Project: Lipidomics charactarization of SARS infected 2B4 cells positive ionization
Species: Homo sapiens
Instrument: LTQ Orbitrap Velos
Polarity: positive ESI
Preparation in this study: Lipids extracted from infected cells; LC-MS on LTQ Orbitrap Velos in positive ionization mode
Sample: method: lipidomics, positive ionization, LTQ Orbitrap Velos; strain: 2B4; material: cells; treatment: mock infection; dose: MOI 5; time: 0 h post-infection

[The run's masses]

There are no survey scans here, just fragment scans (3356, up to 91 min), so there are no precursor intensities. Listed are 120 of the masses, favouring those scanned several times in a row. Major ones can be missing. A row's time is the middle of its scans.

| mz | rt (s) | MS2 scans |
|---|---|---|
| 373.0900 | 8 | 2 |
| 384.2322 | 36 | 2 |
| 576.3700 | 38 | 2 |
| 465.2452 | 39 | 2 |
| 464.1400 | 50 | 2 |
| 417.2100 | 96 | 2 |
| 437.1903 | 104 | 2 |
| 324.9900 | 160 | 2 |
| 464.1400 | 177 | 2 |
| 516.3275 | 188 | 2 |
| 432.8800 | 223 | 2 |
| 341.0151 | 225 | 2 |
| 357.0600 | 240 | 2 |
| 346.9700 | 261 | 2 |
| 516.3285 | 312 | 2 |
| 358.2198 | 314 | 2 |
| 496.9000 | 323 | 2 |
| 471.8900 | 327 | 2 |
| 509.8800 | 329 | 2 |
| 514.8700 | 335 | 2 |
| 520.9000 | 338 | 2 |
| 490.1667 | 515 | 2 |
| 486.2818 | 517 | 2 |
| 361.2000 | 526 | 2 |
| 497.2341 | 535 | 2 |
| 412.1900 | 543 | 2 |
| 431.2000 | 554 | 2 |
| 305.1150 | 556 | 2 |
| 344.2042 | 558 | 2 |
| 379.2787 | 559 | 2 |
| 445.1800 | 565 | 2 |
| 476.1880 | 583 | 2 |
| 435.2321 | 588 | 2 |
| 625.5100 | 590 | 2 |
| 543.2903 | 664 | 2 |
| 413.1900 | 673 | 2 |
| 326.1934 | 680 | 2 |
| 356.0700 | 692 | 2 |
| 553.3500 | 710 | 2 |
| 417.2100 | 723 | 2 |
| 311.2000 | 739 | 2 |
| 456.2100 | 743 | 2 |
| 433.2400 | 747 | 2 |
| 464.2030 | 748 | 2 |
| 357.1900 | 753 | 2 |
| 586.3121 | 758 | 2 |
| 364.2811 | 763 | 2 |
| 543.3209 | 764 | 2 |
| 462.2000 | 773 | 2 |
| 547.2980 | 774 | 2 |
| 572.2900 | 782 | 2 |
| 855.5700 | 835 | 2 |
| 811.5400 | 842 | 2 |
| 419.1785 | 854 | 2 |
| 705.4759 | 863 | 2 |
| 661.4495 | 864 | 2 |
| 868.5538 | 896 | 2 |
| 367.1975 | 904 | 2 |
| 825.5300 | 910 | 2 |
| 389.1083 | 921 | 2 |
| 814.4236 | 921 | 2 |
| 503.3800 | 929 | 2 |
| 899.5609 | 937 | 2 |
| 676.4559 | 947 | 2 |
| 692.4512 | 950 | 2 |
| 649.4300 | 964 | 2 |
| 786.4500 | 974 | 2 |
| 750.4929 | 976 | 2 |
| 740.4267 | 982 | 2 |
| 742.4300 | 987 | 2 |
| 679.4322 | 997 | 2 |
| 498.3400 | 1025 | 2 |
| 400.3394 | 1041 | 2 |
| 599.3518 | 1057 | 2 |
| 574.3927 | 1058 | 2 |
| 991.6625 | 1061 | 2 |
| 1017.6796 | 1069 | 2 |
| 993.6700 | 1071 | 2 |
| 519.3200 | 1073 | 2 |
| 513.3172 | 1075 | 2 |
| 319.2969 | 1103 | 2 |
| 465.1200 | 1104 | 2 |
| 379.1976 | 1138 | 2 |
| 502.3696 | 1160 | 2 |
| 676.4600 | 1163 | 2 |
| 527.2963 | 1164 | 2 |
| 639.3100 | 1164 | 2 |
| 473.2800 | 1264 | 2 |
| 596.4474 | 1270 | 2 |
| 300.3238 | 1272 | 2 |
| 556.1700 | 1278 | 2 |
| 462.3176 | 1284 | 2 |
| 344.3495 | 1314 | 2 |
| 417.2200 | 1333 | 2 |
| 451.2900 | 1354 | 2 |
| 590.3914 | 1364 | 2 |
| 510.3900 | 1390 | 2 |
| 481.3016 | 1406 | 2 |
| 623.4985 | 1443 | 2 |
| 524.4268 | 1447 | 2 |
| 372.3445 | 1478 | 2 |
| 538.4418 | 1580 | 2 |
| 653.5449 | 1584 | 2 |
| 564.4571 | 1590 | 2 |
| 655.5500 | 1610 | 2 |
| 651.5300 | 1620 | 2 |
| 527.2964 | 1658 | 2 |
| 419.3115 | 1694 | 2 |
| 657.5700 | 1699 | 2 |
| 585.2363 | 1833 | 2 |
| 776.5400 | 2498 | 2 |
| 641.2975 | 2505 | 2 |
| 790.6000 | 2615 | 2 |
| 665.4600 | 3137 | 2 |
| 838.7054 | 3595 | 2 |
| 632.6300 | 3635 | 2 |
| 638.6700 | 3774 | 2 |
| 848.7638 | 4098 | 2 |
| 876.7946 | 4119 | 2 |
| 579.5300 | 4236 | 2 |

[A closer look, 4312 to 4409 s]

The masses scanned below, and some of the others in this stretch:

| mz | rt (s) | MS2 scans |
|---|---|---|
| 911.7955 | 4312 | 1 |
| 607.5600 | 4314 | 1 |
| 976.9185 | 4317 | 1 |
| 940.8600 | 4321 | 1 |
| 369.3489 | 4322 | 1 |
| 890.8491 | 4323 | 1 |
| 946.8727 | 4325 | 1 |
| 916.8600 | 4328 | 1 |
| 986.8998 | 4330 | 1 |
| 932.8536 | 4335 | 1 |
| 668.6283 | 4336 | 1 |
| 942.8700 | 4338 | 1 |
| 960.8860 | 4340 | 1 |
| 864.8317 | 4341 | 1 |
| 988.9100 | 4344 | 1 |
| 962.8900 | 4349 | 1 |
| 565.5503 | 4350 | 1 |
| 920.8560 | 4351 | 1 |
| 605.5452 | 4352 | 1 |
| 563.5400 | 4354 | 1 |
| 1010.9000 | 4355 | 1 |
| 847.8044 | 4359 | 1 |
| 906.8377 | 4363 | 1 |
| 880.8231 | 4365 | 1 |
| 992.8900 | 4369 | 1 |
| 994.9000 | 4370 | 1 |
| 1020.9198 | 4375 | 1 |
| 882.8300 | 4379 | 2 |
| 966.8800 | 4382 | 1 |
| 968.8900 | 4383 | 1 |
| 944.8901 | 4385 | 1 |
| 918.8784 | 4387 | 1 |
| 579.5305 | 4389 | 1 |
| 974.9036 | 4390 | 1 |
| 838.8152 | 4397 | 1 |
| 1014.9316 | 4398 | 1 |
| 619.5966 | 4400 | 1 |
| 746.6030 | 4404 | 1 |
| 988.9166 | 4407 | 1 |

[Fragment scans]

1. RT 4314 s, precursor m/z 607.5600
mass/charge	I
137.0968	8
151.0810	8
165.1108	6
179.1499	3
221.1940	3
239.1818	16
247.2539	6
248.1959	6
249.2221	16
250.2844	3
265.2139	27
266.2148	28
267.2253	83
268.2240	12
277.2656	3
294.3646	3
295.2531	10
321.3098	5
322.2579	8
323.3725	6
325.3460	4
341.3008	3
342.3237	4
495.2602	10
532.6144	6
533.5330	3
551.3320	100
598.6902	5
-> Composition C39H75O4+; not identified further. A better scan would help confirm this.

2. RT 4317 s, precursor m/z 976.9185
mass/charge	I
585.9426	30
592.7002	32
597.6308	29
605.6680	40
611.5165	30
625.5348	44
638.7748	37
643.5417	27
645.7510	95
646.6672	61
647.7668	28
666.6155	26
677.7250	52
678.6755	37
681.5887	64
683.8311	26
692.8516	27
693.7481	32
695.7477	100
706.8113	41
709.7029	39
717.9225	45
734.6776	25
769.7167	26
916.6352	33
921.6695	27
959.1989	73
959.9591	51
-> Ion formula probably C62H122NO6+.

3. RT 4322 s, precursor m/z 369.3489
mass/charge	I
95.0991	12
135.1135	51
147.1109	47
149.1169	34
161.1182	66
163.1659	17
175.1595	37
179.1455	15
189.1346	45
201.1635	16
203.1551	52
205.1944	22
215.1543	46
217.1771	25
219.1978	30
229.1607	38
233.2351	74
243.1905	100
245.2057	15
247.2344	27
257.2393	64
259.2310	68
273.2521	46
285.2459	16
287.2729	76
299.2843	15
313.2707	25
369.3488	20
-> Composition C27H45+; not identified further. A better scan would help confirm this. Much of the strong signal is not assigned to this ion.

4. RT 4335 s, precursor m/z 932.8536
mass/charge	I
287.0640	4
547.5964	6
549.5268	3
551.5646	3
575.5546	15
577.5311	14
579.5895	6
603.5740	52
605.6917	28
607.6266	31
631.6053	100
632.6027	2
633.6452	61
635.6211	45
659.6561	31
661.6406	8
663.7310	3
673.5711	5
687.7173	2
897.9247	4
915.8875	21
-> Ion formula probably C59H114NO6+. A better scan would help confirm this.

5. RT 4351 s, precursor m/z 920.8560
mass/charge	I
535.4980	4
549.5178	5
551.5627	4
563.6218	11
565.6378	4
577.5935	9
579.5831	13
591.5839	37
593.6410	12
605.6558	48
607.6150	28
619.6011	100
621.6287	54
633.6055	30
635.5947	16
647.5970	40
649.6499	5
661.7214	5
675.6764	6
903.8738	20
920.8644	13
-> Composition C58H114NO6+; not identified further.

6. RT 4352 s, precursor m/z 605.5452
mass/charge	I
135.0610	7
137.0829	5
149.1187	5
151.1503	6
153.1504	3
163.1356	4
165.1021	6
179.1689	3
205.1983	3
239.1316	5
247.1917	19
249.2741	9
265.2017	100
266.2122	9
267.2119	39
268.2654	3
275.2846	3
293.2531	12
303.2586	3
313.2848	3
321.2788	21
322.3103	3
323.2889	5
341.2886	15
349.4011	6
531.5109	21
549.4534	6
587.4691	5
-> Composition C39H73O4+; not identified further. A better scan would help confirm this.

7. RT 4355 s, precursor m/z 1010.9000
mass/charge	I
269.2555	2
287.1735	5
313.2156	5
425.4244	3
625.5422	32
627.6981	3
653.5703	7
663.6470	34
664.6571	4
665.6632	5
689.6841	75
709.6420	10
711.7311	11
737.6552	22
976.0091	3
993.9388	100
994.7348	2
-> Ion formula probably C65H120NO6+. A better scan would help confirm this.

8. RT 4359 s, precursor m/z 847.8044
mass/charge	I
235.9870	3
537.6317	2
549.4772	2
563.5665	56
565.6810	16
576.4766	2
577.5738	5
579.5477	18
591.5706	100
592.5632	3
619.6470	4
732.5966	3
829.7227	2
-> Ion formula probably C55H107O5+.

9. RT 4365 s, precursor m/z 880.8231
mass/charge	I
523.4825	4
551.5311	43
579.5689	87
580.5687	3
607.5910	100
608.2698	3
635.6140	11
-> Ion formula probably C55H110NO6+.

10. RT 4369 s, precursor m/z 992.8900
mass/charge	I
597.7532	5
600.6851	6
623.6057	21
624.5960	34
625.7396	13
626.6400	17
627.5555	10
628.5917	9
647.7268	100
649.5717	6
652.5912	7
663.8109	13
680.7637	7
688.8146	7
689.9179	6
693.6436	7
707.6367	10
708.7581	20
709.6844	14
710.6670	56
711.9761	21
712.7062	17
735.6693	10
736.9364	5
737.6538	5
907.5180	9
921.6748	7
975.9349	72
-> Ion formula probably C65H118NO5+. A better scan would help confirm this.

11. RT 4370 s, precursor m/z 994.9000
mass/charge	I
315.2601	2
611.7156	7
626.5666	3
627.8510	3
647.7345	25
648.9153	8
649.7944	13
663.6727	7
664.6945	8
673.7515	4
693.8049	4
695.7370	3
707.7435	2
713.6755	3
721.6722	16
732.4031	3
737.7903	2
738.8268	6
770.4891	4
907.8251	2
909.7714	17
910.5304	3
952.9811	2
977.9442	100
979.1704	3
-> Ion formula probably C65H118NO5+. The selected precursor is its M+2 isotope peak.

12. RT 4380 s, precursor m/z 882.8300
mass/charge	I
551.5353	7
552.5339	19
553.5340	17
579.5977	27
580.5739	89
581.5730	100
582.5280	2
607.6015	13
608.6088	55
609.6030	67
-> Ion formula probably C55H110NO6+. The selected precursor is its M+2 isotope peak.

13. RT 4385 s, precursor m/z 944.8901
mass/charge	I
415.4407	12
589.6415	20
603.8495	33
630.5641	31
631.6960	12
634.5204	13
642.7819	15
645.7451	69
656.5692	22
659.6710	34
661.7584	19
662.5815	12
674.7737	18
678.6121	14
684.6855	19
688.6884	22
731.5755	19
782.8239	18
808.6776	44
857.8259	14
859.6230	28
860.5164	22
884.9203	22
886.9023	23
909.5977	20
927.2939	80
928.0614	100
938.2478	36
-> Ion formula probably C61H118NO5+. A better scan would help confirm this.

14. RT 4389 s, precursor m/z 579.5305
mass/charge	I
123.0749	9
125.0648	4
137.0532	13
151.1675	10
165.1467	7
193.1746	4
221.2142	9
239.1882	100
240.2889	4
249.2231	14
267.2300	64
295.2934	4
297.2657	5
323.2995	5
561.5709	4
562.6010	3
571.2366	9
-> Ion formula probably C37H71O4+. A better scan would help confirm this.

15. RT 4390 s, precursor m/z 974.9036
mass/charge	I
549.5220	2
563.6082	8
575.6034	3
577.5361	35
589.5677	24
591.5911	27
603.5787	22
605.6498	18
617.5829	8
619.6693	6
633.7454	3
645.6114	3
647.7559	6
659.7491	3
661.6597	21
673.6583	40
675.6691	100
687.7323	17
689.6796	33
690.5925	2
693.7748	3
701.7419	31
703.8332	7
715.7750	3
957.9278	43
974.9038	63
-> Ion formula probably C62H120NO6+.

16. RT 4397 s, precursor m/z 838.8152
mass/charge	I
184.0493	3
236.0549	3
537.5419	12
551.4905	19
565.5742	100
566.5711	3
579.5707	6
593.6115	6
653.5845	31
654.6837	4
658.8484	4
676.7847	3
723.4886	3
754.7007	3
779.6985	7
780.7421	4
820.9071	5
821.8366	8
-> Ion formula probably C53H108NO5+. (p = 0.75)

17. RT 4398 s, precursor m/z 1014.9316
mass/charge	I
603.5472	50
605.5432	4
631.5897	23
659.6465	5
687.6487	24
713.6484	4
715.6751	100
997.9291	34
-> Ion formula probably C65H124NO6+. A better scan would help confirm this. (p = 0.84).
Peaks:
m/z 687.6487 C45H85NO3+•
m/z 715.6751 C44H91O6+
m/z 997.9291 C65H123NO5+•

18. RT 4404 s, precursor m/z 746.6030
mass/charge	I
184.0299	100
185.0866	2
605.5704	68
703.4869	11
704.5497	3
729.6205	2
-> Candidate ion formulas, none certain: C49H80NO4+, score 0.22.

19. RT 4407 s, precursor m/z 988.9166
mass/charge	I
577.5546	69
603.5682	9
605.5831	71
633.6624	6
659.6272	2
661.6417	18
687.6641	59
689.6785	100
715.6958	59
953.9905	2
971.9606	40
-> Ion formula probably C63H122NO6+. A better scan would help confirm this.

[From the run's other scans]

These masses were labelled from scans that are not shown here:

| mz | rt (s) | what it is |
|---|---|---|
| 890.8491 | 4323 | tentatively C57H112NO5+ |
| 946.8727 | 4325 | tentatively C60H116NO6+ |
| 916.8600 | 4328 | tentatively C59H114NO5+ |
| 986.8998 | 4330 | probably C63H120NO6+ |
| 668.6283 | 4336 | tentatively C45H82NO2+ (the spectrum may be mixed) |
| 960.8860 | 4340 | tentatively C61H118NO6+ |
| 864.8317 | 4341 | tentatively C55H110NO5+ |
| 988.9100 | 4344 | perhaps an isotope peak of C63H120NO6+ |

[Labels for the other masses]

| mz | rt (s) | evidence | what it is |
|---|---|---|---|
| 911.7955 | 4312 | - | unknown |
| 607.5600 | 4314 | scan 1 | probably C39H75O4+ |
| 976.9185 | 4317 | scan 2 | tentatively C62H122NO6+ |
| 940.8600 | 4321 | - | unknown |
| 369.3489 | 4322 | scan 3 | probably C27H45+ (the spectrum may be mixed) |
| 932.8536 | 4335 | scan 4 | tentatively C59H114NO6+ |
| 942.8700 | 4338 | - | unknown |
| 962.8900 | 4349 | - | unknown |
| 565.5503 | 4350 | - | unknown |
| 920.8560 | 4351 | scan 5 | probably C58H114NO6+ |
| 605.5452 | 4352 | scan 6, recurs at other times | probably C39H73O4+ (perhaps background, or a peak's tail) |
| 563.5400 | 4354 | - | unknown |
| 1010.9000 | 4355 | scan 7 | tentatively C65H120NO6+ |
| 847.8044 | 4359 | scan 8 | tentatively C55H107O5+ |
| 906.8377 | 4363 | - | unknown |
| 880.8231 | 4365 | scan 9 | tentatively C55H110NO6+ |
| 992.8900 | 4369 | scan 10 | tentatively C65H118NO5+ |
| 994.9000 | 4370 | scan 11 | perhaps an isotope peak of C65H118NO5+ |
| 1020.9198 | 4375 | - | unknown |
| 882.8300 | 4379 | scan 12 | perhaps an isotope peak of C55H110NO6+ |
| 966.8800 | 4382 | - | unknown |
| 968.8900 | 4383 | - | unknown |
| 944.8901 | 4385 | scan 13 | tentatively C61H118NO5+ |
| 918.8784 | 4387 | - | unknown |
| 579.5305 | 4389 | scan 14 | tentatively C37H71O4+ |
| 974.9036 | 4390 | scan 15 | tentatively C62H120NO6+ |
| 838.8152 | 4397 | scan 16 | tentatively C53H108NO5+ |
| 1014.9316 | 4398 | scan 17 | tentatively C65H124NO6+ |
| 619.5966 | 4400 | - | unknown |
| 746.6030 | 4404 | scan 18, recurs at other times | unknown (perhaps background, or a peak's tail) |
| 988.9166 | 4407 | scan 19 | tentatively C63H122NO6+ |